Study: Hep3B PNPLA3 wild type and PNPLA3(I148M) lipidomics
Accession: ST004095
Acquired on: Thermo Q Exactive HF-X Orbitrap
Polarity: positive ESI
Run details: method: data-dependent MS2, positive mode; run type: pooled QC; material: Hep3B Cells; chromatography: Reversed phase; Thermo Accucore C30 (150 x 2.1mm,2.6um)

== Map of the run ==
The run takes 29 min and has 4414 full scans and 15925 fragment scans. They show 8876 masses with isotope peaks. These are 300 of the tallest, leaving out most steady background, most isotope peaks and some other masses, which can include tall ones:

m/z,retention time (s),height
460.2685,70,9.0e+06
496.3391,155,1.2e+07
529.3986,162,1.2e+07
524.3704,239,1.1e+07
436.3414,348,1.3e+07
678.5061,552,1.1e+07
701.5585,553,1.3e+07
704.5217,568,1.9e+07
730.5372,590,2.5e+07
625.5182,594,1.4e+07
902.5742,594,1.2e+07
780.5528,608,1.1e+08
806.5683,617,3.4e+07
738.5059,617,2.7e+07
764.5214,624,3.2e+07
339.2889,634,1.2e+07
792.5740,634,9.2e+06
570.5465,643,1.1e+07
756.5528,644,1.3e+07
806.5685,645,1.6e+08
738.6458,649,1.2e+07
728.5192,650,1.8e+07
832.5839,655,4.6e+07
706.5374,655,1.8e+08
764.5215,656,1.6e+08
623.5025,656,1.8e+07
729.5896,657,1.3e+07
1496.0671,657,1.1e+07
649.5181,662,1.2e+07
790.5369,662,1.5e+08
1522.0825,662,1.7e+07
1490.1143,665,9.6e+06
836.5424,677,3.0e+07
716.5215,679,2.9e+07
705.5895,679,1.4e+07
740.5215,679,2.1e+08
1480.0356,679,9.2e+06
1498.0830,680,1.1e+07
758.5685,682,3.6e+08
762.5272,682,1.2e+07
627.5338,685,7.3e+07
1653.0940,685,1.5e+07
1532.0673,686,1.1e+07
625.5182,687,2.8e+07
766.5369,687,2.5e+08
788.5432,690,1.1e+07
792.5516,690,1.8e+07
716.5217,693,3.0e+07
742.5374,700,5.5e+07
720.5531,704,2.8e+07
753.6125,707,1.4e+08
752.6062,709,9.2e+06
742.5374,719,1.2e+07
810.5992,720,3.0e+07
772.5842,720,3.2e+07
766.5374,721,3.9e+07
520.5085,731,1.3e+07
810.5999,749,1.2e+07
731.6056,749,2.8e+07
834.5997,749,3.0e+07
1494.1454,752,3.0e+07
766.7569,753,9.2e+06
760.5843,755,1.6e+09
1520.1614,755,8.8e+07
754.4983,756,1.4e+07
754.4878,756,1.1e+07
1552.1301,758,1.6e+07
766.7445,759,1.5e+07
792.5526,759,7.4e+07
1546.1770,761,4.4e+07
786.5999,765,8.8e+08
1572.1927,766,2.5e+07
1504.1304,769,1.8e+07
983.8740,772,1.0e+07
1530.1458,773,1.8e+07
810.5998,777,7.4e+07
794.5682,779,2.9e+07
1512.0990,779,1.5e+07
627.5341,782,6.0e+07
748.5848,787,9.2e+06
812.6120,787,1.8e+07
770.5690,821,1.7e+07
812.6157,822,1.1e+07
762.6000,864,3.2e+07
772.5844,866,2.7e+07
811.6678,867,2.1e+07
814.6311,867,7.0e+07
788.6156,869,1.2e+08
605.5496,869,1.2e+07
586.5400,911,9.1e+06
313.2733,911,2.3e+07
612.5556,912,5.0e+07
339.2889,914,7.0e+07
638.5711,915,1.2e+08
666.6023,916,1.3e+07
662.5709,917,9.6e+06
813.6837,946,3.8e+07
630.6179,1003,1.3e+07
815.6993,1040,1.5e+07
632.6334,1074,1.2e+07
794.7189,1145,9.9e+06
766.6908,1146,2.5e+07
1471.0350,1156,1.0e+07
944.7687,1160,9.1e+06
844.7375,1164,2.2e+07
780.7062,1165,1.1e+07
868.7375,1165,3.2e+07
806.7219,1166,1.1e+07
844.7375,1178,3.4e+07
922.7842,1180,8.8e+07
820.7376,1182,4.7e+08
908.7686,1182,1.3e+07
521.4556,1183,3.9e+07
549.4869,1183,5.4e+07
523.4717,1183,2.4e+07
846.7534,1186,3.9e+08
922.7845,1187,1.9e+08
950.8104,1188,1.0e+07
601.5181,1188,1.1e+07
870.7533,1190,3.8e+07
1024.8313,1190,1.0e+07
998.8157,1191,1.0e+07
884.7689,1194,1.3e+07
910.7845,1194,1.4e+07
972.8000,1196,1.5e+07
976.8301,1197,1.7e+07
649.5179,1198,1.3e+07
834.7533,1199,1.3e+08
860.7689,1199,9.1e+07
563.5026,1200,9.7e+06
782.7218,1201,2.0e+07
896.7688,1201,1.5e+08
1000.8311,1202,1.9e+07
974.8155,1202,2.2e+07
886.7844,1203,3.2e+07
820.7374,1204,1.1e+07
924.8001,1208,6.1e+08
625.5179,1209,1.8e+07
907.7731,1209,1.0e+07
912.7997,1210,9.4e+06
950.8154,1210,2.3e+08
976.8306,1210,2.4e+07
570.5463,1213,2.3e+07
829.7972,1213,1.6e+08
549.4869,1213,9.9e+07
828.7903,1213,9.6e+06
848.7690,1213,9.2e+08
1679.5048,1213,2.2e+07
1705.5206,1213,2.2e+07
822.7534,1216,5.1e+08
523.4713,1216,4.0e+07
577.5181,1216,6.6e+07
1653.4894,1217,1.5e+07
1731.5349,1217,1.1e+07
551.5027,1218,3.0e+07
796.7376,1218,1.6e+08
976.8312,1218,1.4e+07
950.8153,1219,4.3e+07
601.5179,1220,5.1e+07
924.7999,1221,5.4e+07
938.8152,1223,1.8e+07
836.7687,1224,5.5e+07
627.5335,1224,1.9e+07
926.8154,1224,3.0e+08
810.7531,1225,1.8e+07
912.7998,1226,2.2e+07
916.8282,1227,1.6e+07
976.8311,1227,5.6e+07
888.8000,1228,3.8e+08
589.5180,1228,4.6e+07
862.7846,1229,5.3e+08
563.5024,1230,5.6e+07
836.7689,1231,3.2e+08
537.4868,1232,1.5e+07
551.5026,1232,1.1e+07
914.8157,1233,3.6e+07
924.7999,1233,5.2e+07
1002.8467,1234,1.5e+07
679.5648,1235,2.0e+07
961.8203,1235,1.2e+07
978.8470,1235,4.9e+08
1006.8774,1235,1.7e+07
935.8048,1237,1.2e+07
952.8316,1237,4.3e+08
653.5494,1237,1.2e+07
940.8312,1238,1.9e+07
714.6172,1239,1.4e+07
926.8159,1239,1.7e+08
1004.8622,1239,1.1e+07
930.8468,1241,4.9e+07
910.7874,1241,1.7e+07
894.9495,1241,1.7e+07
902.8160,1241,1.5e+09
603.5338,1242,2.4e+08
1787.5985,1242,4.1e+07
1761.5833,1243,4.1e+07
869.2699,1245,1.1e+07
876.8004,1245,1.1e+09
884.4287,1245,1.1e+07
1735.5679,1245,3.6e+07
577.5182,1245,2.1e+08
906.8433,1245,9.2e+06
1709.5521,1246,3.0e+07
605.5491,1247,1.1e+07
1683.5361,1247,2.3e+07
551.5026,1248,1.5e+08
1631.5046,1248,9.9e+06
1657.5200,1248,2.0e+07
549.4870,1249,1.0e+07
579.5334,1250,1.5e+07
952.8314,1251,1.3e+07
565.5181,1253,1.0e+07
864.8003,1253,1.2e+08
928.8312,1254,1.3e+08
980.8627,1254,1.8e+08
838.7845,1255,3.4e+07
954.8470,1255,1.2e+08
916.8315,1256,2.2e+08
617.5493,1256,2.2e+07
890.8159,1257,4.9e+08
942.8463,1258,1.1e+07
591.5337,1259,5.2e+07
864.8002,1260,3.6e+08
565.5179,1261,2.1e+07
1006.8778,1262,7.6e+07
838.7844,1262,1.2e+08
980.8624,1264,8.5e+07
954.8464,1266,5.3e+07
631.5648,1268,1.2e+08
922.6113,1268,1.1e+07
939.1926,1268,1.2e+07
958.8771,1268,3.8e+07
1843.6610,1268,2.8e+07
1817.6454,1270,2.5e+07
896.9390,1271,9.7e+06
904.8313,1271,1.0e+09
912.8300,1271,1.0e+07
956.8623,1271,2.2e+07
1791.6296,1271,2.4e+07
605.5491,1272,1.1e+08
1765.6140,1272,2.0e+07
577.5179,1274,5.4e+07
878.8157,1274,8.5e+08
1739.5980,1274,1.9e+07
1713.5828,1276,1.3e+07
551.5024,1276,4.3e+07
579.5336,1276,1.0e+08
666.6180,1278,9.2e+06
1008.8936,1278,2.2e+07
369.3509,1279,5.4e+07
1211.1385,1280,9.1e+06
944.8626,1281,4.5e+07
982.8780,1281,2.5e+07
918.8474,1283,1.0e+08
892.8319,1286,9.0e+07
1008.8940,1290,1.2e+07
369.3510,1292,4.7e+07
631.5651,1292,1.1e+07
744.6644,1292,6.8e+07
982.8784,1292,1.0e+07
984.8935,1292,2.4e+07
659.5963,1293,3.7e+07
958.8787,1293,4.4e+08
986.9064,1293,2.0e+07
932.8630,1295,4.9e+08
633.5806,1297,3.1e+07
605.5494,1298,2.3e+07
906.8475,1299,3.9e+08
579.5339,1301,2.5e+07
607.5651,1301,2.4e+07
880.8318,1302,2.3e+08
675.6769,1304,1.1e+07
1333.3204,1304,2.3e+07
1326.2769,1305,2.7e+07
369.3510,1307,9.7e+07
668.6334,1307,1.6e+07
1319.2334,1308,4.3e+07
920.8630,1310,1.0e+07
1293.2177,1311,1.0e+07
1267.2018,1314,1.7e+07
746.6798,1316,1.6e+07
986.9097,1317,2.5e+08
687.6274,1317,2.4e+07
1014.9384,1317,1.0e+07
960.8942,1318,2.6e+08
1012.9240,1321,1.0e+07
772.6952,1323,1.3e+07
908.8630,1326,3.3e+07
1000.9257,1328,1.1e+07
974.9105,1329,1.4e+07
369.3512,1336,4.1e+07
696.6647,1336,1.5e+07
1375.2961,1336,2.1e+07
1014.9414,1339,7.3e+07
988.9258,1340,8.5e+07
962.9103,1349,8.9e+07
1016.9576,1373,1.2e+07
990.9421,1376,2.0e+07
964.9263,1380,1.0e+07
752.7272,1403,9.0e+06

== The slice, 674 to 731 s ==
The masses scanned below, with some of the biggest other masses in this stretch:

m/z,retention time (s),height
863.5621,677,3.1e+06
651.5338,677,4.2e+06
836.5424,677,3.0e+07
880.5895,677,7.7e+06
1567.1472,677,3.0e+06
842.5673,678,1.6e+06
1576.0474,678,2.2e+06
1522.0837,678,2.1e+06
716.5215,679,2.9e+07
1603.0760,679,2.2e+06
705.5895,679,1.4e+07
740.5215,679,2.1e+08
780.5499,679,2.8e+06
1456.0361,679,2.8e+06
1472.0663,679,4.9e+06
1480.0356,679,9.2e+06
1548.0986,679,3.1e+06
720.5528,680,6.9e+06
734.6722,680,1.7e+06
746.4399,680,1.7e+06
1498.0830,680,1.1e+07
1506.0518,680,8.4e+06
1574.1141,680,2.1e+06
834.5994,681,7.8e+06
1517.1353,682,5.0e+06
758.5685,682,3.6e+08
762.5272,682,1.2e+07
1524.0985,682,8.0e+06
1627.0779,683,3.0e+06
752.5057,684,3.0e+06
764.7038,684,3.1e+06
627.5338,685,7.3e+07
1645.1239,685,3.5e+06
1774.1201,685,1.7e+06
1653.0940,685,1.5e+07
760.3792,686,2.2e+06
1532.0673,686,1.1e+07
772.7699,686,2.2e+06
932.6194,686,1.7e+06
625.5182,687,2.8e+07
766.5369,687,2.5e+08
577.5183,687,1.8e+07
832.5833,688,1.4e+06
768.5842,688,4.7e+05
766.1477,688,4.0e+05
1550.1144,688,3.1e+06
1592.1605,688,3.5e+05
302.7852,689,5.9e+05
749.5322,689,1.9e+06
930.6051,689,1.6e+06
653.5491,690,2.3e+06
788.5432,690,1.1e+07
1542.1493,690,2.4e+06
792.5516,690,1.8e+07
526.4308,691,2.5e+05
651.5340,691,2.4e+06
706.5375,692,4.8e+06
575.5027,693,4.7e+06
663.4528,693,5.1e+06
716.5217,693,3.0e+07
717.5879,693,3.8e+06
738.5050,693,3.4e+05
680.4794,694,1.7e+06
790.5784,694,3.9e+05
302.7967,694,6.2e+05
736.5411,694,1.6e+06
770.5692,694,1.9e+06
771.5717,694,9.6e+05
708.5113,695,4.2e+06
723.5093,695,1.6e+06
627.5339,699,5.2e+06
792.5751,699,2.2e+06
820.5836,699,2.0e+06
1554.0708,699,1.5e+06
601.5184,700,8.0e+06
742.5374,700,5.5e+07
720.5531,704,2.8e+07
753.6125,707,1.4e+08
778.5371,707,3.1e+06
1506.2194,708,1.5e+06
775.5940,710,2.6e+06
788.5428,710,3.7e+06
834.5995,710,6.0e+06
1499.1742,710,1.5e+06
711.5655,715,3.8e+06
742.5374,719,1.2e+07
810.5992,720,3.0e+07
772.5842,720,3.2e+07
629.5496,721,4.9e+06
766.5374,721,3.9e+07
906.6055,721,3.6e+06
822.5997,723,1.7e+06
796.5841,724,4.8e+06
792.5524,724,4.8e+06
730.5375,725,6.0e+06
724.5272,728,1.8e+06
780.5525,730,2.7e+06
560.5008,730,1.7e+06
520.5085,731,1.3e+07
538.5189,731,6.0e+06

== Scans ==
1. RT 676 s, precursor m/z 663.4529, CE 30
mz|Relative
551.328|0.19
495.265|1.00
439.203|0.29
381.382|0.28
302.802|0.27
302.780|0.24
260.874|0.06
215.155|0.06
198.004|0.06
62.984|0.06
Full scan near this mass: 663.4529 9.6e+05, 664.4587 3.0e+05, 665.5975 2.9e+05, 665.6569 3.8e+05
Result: Best ion formula, uncertain: C42H64O4P+.

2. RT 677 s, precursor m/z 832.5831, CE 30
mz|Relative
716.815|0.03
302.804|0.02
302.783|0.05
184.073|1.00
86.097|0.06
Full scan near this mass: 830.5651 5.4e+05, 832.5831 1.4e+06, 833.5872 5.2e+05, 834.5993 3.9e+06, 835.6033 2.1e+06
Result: [M+H]+ of PC 40:7, C48H82NO8P (rule-based lipid annotation). Sum composition; the individual chains are not resolved.

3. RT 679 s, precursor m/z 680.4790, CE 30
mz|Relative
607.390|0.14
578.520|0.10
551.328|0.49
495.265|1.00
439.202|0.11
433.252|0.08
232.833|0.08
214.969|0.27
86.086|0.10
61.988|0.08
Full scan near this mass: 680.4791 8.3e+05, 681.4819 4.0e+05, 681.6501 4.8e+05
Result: Best ion formula, uncertain: C42H67NO4P+. Another ion of the same compound would help confirm this.

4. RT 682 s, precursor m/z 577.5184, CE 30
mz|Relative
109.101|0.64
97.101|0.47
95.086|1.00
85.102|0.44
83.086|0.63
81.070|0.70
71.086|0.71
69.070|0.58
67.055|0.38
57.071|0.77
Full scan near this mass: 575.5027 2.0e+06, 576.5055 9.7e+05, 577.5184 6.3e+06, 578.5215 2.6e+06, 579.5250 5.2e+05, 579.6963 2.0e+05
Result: Composition C37H69O4+; not identified further. Estimated probability 1.00. Class: Glycerolipids.

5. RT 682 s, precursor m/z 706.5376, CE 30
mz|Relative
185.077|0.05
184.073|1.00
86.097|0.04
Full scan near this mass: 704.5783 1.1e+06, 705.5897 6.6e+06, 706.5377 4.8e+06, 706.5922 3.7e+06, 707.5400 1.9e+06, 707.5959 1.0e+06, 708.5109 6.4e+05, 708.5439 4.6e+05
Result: Likely formula C38H76NO8P ([M+H]+, ion C38H77NO8P+). Estimated probability 0.97. Class: Glycerophospholipids.

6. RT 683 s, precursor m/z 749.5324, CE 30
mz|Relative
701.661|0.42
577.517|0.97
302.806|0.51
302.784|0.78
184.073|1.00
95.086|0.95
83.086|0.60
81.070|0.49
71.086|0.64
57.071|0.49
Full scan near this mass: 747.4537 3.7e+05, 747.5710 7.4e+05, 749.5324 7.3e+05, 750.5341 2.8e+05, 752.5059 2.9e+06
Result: No confident match or formula.

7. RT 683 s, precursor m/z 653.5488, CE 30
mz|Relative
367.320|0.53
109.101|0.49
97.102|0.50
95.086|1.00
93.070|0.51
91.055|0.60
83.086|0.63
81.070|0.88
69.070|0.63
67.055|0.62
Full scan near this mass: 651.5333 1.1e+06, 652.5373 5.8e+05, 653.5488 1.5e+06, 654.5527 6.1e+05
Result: Likely formula C43H74O5 ([M+H-H2O]+, ion C43H73O4+). Estimated probability 0.87. Class: Glycerolipids.

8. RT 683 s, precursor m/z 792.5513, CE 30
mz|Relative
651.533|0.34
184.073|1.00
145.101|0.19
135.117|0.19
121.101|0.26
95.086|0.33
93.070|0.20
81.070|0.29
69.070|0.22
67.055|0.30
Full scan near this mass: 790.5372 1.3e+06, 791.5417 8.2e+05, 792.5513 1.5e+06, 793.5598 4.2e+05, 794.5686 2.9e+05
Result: Best ion formula, uncertain: C45H79NO8P+. Estimated probability 0.57. Class: Glycerophospholipids.

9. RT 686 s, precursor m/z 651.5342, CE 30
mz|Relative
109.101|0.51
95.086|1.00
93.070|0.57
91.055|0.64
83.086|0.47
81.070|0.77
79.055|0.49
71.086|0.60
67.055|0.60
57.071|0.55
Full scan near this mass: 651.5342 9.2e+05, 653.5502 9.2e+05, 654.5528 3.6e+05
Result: Best ion formula, uncertain: C43H71O4+.

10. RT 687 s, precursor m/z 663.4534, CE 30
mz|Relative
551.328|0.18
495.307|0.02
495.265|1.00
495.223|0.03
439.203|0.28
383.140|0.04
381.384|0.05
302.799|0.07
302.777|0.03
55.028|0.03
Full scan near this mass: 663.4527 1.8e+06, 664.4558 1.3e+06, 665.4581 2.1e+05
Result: [M+H]+ of C42H63O4P; best candidate, uncertain: Tris(2,4-di-tert-butylphenyl)phosphate, CC(C)(C)c1ccc(OP(=O)(Oc2ccc(C(C)(C)C)cc2C(C)(C)C)Oc2ccc(C(C)(C)C)cc2C(C)(C)C)c(C(C)(C)C)c1.

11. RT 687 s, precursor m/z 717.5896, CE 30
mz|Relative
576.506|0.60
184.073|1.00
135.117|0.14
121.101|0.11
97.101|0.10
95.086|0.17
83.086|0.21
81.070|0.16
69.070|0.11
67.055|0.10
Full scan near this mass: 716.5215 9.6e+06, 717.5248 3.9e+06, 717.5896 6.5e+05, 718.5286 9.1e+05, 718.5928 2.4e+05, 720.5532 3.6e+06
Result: Unassigned. The spectrum may be mixed.

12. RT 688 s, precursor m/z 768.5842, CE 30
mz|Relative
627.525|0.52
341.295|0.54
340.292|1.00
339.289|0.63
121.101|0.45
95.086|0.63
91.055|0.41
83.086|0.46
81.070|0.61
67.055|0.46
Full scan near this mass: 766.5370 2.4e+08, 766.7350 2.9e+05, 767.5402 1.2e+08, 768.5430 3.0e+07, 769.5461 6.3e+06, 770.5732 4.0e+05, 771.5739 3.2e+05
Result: Not annotated. The spectrum may be mixed.

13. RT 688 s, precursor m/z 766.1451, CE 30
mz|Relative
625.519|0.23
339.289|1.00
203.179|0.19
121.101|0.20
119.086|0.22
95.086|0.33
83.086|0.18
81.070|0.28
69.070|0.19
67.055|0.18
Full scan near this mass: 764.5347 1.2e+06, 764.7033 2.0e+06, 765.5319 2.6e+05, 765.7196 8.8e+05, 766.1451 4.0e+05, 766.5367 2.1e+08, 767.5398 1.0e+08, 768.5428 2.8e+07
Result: Unassigned. The spectrum may be mixed.

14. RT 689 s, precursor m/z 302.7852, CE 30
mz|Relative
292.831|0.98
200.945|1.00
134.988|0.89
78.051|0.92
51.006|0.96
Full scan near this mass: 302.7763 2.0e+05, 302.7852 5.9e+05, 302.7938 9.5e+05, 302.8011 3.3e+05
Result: Reads as inorganic or metal-containing ion. Estimated probability 0.65. The spectrum may be mixed.

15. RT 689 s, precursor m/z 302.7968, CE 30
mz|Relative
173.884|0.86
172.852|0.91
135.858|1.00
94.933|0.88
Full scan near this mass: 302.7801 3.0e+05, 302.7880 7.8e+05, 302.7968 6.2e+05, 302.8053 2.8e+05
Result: Reads as inorganic or metal-containing ion. Estimated probability 0.65. The spectrum may be mixed.

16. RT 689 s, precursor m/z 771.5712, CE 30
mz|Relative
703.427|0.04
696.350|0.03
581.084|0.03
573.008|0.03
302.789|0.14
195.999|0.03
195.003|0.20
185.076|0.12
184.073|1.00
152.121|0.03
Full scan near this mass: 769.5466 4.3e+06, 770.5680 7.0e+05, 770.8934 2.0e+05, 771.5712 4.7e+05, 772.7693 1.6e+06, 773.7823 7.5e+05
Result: Best ion formula, uncertain: C43H81NO8P+.

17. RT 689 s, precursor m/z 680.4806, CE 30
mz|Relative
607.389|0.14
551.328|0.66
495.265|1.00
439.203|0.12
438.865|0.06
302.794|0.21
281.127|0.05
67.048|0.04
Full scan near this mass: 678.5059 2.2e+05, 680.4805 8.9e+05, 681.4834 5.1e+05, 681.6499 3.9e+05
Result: Elutes with scan 10, and the two masses fit one molecule, C42H63O4P, as [M+H]+ there and [M+NH4]+ here. That would make the ion C42H67NO4P+.

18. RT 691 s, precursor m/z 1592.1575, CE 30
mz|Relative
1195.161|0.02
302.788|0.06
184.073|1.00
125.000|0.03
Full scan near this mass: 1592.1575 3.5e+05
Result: Best ion formula, uncertain: C90H165N2O16P2+.

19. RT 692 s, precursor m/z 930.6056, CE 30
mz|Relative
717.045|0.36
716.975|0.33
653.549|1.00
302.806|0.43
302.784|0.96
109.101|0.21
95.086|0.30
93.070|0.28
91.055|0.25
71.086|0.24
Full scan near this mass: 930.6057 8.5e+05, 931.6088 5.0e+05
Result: phosphatidylinositol; PI 40:5; C49H85O13P; [M+NH4]+.

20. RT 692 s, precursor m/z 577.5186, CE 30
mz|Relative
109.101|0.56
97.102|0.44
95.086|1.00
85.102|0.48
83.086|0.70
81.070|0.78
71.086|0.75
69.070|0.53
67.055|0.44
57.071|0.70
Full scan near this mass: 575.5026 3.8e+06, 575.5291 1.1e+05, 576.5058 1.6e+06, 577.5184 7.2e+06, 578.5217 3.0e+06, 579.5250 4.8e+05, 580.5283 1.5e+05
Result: Composition C37H69O4+; not identified further. Estimated probability 1.00. Class: Glycerolipids.

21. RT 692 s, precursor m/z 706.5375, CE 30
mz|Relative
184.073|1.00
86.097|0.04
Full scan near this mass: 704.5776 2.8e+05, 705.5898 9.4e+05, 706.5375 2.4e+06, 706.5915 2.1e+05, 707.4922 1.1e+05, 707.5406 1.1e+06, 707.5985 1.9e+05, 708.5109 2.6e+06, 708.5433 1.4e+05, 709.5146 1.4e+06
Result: Likely formula C38H76NO8P ([M+H]+, ion C38H77NO8P+). Estimated probability 0.97. Class: Glycerophospholipids.

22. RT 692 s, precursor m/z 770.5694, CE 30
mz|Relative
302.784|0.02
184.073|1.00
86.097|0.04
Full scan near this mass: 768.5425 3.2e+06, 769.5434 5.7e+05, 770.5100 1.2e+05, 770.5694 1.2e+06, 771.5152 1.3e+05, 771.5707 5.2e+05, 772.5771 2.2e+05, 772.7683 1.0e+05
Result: Composition C43H81NO8P+; not identified further. Estimated probability 1.00. Class: Glycerophospholipids.

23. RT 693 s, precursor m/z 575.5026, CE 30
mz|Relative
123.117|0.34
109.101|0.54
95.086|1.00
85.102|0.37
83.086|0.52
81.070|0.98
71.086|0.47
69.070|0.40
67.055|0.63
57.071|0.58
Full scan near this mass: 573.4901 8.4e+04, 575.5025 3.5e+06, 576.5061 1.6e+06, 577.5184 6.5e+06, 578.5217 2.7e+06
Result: Composition C37H67O4+; not identified further. Estimated probability 1.00. Class: Glycerolipids.

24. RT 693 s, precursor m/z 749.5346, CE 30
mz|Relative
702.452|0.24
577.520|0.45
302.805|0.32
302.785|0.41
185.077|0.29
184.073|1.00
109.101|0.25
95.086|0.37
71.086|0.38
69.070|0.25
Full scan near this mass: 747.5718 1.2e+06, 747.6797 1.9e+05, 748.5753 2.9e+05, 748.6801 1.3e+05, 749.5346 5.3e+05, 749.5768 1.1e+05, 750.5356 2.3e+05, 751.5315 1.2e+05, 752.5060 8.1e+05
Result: No confident match or formula.

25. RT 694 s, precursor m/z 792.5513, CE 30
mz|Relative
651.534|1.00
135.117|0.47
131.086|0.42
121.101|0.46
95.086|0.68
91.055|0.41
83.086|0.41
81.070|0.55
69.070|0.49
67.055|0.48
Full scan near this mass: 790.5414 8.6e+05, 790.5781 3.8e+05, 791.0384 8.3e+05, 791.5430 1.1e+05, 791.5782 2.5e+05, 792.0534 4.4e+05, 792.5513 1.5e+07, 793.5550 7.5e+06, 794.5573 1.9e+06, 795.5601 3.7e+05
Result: Composition C43H80NNaO8P+; not identified further. Estimated probability 0.94. Class: Glycerophospholipids. Another ion of the same compound would help confirm this.

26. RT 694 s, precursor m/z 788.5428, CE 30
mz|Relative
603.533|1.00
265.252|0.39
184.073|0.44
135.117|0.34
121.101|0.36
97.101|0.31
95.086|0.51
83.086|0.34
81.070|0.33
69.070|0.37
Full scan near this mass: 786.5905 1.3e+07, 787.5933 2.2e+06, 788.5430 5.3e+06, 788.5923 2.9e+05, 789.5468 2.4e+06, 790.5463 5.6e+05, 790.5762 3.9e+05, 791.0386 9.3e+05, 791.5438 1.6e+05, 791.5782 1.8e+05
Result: Level 3: PS 36:2 | C42H78NO10P | [M+H]+.

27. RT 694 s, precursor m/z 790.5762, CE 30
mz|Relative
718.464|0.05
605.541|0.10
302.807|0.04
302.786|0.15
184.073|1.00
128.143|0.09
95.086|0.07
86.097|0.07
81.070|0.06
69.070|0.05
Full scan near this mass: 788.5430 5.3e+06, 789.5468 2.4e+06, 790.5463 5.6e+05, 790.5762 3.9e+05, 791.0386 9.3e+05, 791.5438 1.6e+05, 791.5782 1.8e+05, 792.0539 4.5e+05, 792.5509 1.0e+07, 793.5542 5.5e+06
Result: Not annotated. The spectrum may be mixed.

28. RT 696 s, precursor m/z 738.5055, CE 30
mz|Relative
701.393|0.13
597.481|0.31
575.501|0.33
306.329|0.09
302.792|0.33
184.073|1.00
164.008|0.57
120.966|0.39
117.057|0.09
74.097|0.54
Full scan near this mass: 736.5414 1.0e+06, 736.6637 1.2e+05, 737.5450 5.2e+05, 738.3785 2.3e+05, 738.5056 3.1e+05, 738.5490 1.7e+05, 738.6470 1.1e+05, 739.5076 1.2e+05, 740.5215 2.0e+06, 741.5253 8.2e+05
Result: Composition C39H74NNaO8P+; not identified further. Estimated probability 0.92. Class: Glycerophospholipids. Another ion of the same compound would help confirm this.

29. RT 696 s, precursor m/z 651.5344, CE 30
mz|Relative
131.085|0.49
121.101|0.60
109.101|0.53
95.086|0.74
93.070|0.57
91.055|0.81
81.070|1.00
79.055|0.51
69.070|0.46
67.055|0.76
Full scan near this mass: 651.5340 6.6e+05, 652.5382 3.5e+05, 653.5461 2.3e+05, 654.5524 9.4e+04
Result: Comes out with scan 25, which has this ion among its fragments, so it may be a piece broken off in the ion source. Going by this scan only: Best ion formula, uncertain: C43H71O4+.

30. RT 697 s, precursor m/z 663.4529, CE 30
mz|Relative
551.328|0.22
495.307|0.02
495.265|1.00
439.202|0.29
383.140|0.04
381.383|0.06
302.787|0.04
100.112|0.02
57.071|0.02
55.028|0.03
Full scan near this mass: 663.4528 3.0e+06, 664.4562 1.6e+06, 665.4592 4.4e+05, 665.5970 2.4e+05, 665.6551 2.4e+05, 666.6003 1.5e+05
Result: [M+H]+ of C42H63O4P; best candidate, uncertain: Tris(2,4-di-tert-butylphenyl)phosphate, CC(C)(C)c1ccc(OP(=O)(Oc2ccc(C(C)(C)C)cc2C(C)(C)C)Oc2ccc(C(C)(C)C)cc2C(C)(C)C)c(C(C)(C)C)c1.

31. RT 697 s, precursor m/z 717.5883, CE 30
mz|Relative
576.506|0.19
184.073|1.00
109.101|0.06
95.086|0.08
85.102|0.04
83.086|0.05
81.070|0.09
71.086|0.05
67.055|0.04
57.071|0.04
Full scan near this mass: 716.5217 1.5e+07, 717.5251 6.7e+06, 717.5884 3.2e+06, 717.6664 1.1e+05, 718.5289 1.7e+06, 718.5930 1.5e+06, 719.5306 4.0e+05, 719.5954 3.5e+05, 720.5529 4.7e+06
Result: Likely formula C40H81N2O6P ([M+H]+, ion C40H82N2O6P+). Estimated probability 0.95. Class: Sphingolipids.

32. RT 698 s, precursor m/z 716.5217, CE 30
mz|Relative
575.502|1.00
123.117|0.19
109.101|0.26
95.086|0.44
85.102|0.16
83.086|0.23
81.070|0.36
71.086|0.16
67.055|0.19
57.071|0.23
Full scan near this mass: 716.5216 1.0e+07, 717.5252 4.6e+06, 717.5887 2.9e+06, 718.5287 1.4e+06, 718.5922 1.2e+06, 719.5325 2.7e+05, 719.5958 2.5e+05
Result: [M+H]+ of PE 34:2, C39H74NO8P (rule-based lipid annotation).

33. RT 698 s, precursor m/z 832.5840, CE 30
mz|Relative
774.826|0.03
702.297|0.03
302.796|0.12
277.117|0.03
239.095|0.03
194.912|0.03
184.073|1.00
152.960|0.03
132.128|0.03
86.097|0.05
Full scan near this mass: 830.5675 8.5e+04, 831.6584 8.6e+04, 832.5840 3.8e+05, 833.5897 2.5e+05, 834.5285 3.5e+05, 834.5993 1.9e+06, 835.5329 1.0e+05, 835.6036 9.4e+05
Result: Fragments are those of a phosphatidylcholine. Mass fits PC 40:7, C48H82NO8P, as [M+H]+. Sum composition; the individual chains are not resolved.

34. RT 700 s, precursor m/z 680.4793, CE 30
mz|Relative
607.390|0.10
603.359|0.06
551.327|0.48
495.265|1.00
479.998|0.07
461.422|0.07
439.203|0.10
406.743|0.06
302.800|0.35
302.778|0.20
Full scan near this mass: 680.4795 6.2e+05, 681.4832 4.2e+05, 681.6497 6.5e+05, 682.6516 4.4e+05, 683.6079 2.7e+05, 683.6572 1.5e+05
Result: This mass peaks at the same time as that of scan 10, and the two masses fit one molecule, C42H63O4P, as [M+H]+ there and [M+NH4]+ here. That would make the ion C42H67NO4P+.

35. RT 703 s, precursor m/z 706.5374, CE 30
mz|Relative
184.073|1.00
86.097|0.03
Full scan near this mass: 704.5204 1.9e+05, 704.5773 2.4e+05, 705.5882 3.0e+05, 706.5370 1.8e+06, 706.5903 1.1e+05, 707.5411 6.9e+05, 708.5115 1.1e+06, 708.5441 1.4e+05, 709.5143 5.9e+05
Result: PC 30:0, C38H76NO8P, [M+H]+; phosphatidylcholine by its class-specific fragments. Only the total of carbons and double bonds is known.

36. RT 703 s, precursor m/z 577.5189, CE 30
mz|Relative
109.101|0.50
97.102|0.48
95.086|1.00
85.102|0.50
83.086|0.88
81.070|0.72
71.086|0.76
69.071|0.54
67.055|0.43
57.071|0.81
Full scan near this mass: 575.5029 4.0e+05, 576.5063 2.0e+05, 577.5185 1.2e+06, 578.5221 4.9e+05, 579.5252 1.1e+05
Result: Composition C37H69O4+; not identified further. Estimated probability 1.00. Class: Glycerolipids.

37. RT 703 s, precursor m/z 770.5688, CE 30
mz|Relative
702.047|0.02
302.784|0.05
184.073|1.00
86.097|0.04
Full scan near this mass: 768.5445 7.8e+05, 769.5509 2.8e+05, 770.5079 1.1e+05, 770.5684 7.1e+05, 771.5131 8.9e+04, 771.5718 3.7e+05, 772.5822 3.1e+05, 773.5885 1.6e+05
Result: Precursor ion composition C43H81NO8P+; no structure assigned.

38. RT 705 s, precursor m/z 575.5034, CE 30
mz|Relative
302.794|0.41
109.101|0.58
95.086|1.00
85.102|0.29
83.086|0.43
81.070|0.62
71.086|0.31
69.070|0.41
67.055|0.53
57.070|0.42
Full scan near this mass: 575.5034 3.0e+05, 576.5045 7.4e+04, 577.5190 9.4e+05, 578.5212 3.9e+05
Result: Composition C37H67O4+; not identified further. Estimated probability 1.00. Class: Glycerolipids.

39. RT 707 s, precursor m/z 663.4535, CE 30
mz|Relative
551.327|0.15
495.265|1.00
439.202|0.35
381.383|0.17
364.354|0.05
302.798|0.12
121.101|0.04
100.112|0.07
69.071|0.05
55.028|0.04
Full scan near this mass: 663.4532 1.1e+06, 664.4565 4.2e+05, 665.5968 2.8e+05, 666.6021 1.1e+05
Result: Composition C42H64O4P+; not identified further. This scan alone may not settle the call.

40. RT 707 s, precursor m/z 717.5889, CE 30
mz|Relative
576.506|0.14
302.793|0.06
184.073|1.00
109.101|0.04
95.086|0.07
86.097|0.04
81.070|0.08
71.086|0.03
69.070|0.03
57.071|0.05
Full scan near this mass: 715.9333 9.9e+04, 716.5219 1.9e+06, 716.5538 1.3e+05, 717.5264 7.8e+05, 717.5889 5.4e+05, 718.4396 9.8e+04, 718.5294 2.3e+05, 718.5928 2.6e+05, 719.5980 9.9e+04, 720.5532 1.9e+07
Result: Likely formula C40H81N2O6P ([M+H]+, ion C40H82N2O6P+). Estimated probability 0.95. Class: Sphingolipids.

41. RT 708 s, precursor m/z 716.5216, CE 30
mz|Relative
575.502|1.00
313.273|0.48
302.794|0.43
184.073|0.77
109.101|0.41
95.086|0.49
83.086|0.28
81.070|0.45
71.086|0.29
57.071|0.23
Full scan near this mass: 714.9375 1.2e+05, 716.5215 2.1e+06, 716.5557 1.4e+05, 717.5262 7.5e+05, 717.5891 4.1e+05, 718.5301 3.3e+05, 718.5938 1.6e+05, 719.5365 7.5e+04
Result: Composition C39H75NO8P+; not identified further. Estimated probability 0.99. Class: Glycerophospholipids.

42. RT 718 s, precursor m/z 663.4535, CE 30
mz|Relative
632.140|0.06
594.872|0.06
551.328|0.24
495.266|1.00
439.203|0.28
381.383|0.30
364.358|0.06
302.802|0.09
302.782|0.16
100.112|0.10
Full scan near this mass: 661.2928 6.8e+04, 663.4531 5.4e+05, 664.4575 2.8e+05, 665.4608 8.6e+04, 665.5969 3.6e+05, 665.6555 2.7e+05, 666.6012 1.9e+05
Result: Likely formula C42H63O4P ([M+H]+, ion C42H64O4P+). Estimated probability 0.77.

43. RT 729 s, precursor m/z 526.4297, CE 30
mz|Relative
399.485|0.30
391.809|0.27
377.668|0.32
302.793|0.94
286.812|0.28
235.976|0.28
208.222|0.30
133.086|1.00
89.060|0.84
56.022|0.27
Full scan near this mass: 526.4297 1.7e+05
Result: Unknown.

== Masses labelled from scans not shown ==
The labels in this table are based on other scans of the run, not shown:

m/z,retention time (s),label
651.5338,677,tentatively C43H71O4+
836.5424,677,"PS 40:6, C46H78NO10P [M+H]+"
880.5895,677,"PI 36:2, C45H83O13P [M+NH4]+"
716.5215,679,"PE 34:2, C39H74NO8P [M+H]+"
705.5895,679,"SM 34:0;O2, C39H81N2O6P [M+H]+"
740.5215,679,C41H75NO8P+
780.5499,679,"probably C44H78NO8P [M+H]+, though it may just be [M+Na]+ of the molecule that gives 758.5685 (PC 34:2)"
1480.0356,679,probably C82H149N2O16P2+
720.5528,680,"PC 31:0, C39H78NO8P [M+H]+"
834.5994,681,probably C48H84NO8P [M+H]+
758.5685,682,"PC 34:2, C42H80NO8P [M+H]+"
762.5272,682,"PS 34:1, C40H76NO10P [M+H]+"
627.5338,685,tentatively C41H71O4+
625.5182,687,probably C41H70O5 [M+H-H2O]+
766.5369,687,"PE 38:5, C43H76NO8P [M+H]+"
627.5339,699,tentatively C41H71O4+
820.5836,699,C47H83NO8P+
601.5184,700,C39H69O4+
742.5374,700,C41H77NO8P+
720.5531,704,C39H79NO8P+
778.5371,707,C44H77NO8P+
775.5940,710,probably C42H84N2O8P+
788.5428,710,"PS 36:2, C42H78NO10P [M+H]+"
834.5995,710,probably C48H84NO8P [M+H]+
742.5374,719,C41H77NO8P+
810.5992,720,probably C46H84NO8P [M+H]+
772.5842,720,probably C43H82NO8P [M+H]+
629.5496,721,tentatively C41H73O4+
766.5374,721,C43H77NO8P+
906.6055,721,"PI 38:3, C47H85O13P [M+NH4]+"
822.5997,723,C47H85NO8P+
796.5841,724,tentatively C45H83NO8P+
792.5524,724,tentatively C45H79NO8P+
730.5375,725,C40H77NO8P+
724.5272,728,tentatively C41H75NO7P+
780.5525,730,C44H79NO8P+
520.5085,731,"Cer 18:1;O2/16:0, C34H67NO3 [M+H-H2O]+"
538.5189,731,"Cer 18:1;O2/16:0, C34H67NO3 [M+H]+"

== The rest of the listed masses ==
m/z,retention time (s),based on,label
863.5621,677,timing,probably [M+H]+ of the molecule that gives 880.5895 (PI 36:2)
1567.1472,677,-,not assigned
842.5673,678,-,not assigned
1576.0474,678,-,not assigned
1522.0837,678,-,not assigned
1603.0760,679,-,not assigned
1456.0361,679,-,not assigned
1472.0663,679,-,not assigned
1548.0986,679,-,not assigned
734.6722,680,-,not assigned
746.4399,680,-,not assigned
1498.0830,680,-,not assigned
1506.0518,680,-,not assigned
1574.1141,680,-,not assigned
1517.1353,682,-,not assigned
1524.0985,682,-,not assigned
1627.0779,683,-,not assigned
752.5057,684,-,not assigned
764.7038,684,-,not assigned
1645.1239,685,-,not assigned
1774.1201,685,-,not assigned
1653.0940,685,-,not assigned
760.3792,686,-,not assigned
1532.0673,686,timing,probably [2M+H]+ of the molecule that gives 766.5369 (PE 38:5)
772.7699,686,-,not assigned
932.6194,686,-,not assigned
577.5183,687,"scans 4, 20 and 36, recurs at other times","C37H69O4+ (perhaps background, or a peak's tail)"
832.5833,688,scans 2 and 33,"PC 40:7, C48H82NO8P [M+H]+"
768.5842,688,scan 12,not assigned
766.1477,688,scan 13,not assigned
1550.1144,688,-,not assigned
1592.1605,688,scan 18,tentatively C90H165N2O16P2+
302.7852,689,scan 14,probably an inorganic or metal-containing ion
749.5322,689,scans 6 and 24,not assigned
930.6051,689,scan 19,"PI 40:5, C49H85O13P [M+NH4]+"
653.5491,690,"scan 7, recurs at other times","probably C43H74O5 [M+H-H2O]+ (perhaps background, or a peak's tail)"
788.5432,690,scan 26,"PS 36:2, C42H78NO10P [M+H]+"
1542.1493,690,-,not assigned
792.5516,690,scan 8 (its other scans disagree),tentatively C45H79NO8P+
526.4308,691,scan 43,not assigned
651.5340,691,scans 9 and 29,tentatively C43H71O4+
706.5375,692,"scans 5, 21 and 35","PC 30:0, C38H76NO8P [M+H]+"
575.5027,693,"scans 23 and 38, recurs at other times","C37H67O4+ (perhaps background, or a peak's tail)"
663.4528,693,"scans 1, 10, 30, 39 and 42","tentatively Tris(2,4-di-tert-butylphenyl)phosphate, C42H63O4P [M+H]+, usually a lab contaminant"
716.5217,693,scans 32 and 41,"PE 34:2, C39H74NO8P [M+H]+"
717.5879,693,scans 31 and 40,probably C40H81N2O6P [M+H]+
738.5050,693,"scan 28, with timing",probably [M+Na]+ of the molecule that gives 716.5217 (PE 34:2)
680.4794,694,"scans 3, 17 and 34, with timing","probably [M+NH4]+ of the molecule that gives 663.4528 (tentatively Tris(2,4-di-tert-butylphenyl)phosphate), usually a lab contaminant"
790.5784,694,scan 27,not assigned
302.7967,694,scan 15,probably an inorganic or metal-containing ion
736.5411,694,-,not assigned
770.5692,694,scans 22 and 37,C43H81NO8P+
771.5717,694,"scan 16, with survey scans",probably an isotope peak of 770.5692
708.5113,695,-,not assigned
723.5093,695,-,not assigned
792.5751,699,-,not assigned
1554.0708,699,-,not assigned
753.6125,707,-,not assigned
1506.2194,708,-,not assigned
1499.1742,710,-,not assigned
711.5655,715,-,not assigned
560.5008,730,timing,probably [M+Na]+ of the molecule that gives 538.5189 (Cer 18:1;O2/16:0)

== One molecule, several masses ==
- At 677 s, 2 masses probably come from one molecule, PI 36:2 (C45H83O13P): 880.5895 [M+NH4]+ and 863.5621 [M+H]+.
- At 687 s, 2 masses probably come from one molecule, PE 38:5 (C43H76NO8P): 766.5369 [M+H]+ and 1532.0673 [2M+H]+.
- At 693 s, 2 masses probably come from one molecule, PE 34:2 (C39H74NO8P): 716.5217 [M+H]+ and 738.5050 [M+Na]+.
- At 693 s, 2 masses probably come from one molecule, tentatively Tris(2,4-di-tert-butylphenyl)phosphate (C42H63O4P), usually a lab contaminant: 663.4528 [M+H]+ and 680.4794 [M+NH4]+.
- At 731 s, 2 masses probably come from one molecule, Cer 18:1;O2/16:0 (C34H67NO3): 538.5189 [M+H]+ and 560.5008 [M+Na]+.